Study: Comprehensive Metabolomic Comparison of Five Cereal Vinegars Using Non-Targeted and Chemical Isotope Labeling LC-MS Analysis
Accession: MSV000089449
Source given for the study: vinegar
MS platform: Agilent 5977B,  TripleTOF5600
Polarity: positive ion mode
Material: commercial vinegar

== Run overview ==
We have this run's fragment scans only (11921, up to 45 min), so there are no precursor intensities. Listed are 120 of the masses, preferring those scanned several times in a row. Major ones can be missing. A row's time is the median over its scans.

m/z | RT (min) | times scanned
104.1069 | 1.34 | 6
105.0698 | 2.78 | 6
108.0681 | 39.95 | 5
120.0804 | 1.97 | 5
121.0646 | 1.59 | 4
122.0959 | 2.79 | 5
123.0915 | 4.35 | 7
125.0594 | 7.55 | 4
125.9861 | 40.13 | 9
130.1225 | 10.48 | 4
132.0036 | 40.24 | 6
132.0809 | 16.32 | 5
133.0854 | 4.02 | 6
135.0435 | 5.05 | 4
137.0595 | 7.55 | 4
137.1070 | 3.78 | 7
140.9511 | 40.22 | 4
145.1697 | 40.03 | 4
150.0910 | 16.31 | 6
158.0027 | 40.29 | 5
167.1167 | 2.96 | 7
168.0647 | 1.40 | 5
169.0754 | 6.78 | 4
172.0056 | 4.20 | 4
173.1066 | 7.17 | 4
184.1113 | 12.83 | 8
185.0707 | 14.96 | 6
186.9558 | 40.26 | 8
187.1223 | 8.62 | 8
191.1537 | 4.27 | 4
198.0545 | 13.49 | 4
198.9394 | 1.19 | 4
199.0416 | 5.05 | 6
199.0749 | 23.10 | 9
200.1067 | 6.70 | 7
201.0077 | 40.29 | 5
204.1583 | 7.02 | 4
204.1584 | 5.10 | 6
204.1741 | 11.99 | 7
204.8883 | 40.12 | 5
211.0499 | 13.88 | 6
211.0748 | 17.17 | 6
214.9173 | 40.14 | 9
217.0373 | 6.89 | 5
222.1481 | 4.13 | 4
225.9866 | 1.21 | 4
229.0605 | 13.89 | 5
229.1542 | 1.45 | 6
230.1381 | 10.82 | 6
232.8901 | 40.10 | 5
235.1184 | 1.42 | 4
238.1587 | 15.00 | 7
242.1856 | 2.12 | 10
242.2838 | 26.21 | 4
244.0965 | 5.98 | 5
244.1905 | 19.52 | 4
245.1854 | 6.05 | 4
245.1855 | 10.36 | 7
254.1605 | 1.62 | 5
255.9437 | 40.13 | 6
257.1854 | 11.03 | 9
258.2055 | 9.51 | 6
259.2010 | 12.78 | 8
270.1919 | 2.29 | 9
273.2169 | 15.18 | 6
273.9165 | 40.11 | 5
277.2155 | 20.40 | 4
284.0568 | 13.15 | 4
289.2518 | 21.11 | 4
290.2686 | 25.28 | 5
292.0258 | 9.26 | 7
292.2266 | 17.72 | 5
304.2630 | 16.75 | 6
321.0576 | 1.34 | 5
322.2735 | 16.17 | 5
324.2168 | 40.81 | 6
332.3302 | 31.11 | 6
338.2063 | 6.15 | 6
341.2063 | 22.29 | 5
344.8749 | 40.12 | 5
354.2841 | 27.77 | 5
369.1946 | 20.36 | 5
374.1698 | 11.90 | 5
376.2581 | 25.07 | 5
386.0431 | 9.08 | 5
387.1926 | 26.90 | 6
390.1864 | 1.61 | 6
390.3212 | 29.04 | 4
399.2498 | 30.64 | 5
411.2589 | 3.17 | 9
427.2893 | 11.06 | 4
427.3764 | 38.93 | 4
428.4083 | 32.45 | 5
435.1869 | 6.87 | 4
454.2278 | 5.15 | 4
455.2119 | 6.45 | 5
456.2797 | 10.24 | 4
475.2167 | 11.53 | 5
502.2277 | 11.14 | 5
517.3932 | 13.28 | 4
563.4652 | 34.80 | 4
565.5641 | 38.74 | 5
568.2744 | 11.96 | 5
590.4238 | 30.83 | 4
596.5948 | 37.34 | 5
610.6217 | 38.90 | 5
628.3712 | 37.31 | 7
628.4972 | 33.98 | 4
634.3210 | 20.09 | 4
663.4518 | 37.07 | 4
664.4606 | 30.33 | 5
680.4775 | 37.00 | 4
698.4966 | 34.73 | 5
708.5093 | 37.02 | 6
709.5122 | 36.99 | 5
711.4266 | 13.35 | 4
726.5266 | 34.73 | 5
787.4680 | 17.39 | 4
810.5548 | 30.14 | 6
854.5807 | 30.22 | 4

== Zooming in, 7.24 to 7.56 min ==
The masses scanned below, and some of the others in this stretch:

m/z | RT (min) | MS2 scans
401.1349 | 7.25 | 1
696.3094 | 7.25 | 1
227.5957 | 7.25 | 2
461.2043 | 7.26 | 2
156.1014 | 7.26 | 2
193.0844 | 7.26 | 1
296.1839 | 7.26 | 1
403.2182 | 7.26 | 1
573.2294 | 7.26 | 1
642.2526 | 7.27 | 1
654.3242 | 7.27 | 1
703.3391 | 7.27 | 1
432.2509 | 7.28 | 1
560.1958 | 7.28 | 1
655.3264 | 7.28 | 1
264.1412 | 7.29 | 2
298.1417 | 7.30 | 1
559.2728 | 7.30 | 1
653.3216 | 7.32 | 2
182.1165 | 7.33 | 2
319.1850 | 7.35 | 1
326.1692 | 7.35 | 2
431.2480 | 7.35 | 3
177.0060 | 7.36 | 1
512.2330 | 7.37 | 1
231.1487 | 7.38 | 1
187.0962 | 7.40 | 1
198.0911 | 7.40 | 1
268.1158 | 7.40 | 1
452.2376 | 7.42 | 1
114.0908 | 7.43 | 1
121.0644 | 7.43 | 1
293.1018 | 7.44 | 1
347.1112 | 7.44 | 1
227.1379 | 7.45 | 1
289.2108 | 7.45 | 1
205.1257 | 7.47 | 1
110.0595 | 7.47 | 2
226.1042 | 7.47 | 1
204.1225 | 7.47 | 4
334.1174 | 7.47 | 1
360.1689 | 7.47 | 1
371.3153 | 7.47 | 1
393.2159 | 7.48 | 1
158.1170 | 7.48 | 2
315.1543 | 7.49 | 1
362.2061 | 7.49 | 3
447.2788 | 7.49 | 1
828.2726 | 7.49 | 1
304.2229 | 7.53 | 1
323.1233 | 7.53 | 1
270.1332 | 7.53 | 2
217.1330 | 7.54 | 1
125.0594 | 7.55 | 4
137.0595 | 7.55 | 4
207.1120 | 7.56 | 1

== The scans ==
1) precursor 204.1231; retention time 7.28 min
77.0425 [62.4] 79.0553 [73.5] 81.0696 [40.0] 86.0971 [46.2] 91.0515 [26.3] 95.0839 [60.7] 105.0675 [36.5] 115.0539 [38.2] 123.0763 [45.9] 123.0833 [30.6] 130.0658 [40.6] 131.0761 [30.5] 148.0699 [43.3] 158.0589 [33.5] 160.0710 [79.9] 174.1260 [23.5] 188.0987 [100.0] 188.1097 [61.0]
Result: Best ion formula, uncertain: C9H18NO4+. Another ion of the same compound would help confirm this.

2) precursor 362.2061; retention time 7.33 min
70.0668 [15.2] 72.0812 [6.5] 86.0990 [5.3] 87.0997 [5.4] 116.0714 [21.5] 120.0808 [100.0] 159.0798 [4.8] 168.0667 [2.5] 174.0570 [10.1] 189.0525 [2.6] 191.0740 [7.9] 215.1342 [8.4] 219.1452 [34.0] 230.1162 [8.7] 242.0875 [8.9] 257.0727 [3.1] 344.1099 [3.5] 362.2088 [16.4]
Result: [M+H]+ of C19H27N3O4; a weak lead is Phe-Val-Pro, CC(C)C(NC(=O)C(N)Cc1ccccc1)C(=O)N1CCCC1C(=O)O or something close to it. (p = 0.61). Class: Carboxylic acids and derivatives.
Peak assignments: 362.2088 C19H28N3O4+ (precursor) | 230.1162 C14H16NO2+ | 159.0798 C11H11O+ | 120.0808 C8H10N+ | 116.0714 C5H10NO2+ | 72.0812 C4H10N+

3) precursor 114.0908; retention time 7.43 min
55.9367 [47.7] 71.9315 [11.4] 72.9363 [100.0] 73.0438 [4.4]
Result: Best ion formula, uncertain: C6H12NO+. Another ion of the same compound would help confirm this. Some main peaks are unassigned, so the spectrum may be mixed.

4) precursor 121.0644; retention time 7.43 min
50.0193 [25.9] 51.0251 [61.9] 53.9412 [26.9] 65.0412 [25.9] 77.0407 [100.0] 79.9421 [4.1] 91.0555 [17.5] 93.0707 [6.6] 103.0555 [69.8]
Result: Composition C8H9O+; not identified further. Possibly formed in the source. Some main peaks are unassigned, so the spectrum may be mixed.

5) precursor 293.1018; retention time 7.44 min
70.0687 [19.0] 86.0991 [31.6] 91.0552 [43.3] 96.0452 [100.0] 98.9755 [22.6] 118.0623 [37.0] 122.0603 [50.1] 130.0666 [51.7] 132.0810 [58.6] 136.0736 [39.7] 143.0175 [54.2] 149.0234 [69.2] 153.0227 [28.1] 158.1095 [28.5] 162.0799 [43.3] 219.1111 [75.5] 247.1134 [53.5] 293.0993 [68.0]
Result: Low-mass fragments fit 132.0810 C9H10N+, 96.0452 C5H6NO+, 91.0552 C7H7+. No formula scored well. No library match.

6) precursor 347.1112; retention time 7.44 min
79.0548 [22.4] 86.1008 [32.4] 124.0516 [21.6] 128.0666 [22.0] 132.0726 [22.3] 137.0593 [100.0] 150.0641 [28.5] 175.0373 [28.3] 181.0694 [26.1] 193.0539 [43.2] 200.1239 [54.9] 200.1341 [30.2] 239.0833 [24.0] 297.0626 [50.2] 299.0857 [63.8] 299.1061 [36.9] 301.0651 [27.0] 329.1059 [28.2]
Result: Low-mass fragments fit 79.0548 C6H7+. No formula scored well. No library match.

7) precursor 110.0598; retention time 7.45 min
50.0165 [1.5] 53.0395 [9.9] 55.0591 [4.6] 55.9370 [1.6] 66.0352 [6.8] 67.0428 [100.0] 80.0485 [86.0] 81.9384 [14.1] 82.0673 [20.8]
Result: Ion C6H8NO+, likely [M+H]+ of C6H7NO; structure open. (p = 1.00).
Candidates for C6H7NO [M+H]+, with the chance of each: Cn1cccc1C=O 0.25 | 5-Methyl-1H-pyrrole-2-carbaldehyde, Cc1ccc(C=O)[nH]1 0.11 | 4-methyl-1H-pyrrole-2-carbaldehyde, Cc1c[nH]c(C=O)c1 0.10 | 4-methyl-1H-pyrrole-3-carbaldehyde, Cc1c[nH]cc1C=O 0.07 | other 0.47
Peak assignments: 80.0485 C5H6N+ | 53.0395 C4H5+

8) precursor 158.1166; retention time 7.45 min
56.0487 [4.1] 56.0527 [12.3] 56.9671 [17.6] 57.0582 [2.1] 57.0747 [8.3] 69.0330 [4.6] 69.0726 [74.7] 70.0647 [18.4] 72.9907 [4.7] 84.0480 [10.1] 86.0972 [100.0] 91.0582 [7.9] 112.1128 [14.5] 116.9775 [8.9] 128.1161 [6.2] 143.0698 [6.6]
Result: Composition C8H16NO2+; not identified further. Possibly formed in the source. (p = 1.00).
Peak assignments: 112.1128 C7H14N+ | 86.0972 C5H12N+ | 70.0647 C4H8N+ | 69.0330 C4H5O+ | 56.0487 C3H6N+

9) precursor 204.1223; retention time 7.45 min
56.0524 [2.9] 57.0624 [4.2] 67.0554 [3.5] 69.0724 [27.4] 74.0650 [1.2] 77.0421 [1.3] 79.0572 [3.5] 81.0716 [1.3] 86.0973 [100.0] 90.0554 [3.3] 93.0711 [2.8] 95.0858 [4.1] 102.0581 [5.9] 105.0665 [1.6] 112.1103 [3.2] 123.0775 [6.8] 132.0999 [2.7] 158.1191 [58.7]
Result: Best ion formula, uncertain: C9H18NO4+. Another ion of the same compound would help confirm this. (p = 0.66).
Peak assignments: 95.0858 C7H11+ | 86.0973 C5H12N+

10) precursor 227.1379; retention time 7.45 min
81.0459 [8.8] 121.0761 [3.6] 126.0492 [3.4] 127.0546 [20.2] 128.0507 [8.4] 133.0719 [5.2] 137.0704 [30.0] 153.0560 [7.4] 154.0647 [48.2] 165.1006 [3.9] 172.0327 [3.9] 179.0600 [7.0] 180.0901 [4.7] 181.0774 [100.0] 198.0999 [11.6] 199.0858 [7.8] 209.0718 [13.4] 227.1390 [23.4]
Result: No formula scored well. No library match.

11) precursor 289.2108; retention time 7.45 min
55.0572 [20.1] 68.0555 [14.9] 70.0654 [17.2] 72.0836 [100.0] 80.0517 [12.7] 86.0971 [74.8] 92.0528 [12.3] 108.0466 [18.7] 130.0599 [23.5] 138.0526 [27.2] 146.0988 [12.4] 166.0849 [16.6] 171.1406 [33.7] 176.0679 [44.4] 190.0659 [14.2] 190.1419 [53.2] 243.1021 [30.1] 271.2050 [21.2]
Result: Best ion formula, uncertain: C14H29N2O4+. Some main peaks are unassigned, so the spectrum may be mixed.

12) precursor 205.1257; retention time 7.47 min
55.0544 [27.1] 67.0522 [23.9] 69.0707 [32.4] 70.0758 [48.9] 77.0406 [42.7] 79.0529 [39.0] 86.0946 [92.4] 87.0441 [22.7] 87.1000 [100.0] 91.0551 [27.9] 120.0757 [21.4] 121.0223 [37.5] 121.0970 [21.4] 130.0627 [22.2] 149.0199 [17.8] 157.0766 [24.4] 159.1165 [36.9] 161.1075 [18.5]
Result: Composition C9H18NO4+; not identified further. What was isolated is the M+1 isotope of that ion.

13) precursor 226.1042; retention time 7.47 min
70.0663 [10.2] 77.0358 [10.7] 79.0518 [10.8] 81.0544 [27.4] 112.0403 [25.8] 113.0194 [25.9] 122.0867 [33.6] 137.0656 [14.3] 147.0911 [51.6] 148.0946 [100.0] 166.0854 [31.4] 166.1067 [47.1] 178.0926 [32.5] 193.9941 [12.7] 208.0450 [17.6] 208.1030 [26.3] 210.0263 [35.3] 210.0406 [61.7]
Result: Composition C9H17NNaO4+; not identified further. Another ion of the same compound would help confirm this.

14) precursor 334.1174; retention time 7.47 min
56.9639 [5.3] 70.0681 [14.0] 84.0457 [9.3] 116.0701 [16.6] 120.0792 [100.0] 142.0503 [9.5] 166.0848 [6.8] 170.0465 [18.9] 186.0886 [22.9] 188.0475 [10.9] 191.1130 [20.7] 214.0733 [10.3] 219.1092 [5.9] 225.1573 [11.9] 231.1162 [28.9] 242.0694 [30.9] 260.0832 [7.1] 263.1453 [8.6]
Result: Low-mass fragments fit 142.0503 C6H8NO3+, 116.0701 C5H10NO2+. No formula scored well. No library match.

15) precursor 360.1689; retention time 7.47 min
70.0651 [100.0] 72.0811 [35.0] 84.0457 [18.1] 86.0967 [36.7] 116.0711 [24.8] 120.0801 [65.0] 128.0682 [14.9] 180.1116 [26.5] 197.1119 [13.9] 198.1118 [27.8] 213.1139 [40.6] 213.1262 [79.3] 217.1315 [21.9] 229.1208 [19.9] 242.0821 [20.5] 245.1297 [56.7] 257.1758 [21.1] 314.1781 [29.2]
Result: Low-mass fragments fit 116.0711 C5H10NO2+, 86.0967 C5H12N+, 72.0811 C4H10N+, 70.0651 C4H8N+. No formula scored well. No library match.

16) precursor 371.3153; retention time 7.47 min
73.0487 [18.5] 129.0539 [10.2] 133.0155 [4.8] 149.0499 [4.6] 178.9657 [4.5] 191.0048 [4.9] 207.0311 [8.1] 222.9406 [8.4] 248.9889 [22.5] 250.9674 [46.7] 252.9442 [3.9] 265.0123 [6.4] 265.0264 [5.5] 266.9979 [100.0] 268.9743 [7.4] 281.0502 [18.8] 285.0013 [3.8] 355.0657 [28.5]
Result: Reads as siloxane background ion. (p = 0.95)

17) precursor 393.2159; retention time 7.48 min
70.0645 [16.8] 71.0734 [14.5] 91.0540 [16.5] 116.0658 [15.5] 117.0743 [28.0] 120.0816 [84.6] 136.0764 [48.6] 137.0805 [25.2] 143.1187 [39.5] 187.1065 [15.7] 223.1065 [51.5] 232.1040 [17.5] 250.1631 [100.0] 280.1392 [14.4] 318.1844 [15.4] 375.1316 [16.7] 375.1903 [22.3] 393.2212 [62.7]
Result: Losses from the precursor: C2H5NO2 to 318.1844. Low-mass fragments fit 143.1187 C7H15N2O+, 136.0764 C8H10NO+, 120.0816 C8H10N+, 91.0540 C7H7+, 70.0645 C4H8N+. No formula scored well. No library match.

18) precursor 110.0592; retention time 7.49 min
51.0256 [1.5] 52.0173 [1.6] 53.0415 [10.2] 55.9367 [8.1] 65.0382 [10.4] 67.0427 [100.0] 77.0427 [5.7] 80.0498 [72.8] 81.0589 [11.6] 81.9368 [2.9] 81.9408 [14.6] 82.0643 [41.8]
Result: Ion C6H8NO+, likely [M+H]+ of C6H7NO; structure open. (p = 0.99).
Candidates for C6H7NO [M+H]+, with the chance of each: Cn1cccc1C=O 0.25 | 5-Methyl-1H-pyrrole-2-carbaldehyde, Cc1ccc(C=O)[nH]1 0.11 | 4-methyl-1H-pyrrole-2-carbaldehyde, Cc1c[nH]c(C=O)c1 0.10 | 4-methyl-1H-pyrrole-3-carbaldehyde, Cc1c[nH]cc1C=O 0.07 | other 0.47
Peak assignments: 82.0643 C5H8N+ | 80.0498 C5H6N+ | 65.0382 C5H5+

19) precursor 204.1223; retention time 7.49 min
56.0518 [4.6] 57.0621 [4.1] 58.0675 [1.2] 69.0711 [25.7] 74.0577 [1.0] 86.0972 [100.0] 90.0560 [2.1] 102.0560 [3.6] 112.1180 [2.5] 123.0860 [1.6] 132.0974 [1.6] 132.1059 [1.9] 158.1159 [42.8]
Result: Composition C9H18NO4+; not identified further. (p = 1.00). Class: Carboxylic acids and derivatives.
Peak assignments: 86.0972 C5H12N+ | 69.0711 C5H9+

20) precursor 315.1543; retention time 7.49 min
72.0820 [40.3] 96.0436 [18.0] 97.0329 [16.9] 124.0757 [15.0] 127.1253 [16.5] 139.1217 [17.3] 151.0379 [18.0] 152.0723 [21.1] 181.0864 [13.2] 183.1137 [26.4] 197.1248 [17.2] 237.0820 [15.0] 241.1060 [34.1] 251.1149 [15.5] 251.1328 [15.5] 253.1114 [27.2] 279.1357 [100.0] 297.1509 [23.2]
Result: Losses from the precursor: 2 H2O to 279.1357, C5H8O4 to 183.1137, C6H8O6 to 139.1217. No formula scored well. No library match.

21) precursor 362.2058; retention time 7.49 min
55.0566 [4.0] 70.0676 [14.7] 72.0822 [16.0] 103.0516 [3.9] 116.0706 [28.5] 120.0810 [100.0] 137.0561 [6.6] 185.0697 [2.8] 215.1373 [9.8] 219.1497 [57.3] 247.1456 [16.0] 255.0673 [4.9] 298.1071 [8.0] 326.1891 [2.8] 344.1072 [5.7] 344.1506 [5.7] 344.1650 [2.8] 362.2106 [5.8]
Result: [M+H]+ of C19H27N3O4; a weak lead is Phe-Val-Pro, CC(C)C(NC(=O)C(N)Cc1ccccc1)C(=O)N1CCCC1C(=O)O or something close to it. (p = 0.61). Class: Carboxylic acids and derivatives.
Peak assignments: 362.2106 C19H28N3O4+ (precursor) | 247.1456 C14H19N2O2+ | 219.1497 C13H19N2O+ | 137.0561 C3H9N2O4+ | 120.0810 C8H10N+ | 116.0706 C5H10NO2+

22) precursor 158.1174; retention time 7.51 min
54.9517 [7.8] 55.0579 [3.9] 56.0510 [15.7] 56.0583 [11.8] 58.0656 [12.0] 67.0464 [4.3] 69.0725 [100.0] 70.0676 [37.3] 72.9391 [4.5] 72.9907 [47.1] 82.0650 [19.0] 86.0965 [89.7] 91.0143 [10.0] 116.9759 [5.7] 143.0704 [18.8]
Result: Composition C8H16NO2+; not identified further. This scan alone may not settle the call. Some main peaks are unassigned, so the spectrum may be mixed.

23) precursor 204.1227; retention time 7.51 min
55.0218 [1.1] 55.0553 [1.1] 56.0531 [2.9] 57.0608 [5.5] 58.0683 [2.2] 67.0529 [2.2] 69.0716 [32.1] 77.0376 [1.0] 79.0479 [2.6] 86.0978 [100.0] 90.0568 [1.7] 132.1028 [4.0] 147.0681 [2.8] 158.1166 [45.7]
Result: Best ion formula, uncertain: C9H18NO4+. Another ion of the same compound would help confirm this.

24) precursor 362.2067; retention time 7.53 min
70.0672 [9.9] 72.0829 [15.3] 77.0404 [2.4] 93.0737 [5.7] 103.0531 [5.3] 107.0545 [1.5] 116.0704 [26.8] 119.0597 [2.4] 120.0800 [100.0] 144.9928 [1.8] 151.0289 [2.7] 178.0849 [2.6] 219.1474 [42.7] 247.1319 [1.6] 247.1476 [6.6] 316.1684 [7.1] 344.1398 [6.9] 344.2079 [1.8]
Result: [M+H]+ of C19H27N3O4; a weak lead is Phe-Val-Pro, CC(C)C(NC(=O)C(N)Cc1ccccc1)C(=O)N1CCCC1C(=O)O or something close to it. (p = 0.62). Class: Carboxylic acids and derivatives.
Peak assignments: 120.0800 C8H10N+ | 116.0704 C5H10NO2+

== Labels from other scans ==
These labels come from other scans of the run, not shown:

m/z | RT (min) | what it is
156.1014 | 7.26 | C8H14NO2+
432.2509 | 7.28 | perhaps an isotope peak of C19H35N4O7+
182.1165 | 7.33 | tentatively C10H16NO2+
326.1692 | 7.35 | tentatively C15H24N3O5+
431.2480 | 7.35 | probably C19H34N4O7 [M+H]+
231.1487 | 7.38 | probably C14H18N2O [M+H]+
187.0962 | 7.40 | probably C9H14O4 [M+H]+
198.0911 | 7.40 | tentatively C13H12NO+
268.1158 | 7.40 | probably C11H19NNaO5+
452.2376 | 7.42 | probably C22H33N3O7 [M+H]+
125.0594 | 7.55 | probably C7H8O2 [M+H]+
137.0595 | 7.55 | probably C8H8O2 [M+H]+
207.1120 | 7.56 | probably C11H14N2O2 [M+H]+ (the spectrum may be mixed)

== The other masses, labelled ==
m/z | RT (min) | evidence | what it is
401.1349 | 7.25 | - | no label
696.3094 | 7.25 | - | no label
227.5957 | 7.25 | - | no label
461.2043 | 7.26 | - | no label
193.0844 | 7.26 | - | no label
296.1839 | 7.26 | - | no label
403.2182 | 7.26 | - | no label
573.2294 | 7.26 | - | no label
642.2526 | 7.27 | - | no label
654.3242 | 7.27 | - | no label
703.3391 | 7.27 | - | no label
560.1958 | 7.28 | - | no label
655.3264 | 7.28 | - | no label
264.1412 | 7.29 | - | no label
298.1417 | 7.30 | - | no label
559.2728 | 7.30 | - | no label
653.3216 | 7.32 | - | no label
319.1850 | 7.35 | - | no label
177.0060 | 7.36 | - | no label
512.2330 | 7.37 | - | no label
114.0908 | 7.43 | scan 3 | tentatively C6H12NO+ (the spectrum may be mixed)
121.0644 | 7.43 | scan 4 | probably C8H9O+ (the spectrum may be mixed)
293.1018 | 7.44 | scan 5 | no label
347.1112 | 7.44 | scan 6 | no label
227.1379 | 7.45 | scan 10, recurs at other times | no label (perhaps background, or a peak's tail)
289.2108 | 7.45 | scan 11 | tentatively C14H29N2O4+ (the spectrum may be mixed)
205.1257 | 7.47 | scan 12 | perhaps an isotope peak of C9H18NO4+
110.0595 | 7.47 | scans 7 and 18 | probably C6H7NO [M+H]+
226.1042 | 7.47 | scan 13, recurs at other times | probably C9H17NNaO4+ (perhaps background, or a peak's tail)
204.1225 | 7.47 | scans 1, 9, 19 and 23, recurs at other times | tentatively C9H18NO4+ (perhaps background, or a peak's tail)
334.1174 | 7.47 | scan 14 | no label
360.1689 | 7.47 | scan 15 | no label
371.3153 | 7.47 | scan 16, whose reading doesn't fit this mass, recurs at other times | no label (perhaps background, or a peak's tail)
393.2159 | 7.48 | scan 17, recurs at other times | no label (perhaps background, or a peak's tail)
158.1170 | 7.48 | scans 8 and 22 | C8H16NO2+
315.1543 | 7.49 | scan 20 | no label
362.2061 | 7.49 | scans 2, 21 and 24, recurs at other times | tentatively Phe-Val-Pro or an isomer, C19H27N3O4 [M+H]+ (perhaps background, or a peak's tail)
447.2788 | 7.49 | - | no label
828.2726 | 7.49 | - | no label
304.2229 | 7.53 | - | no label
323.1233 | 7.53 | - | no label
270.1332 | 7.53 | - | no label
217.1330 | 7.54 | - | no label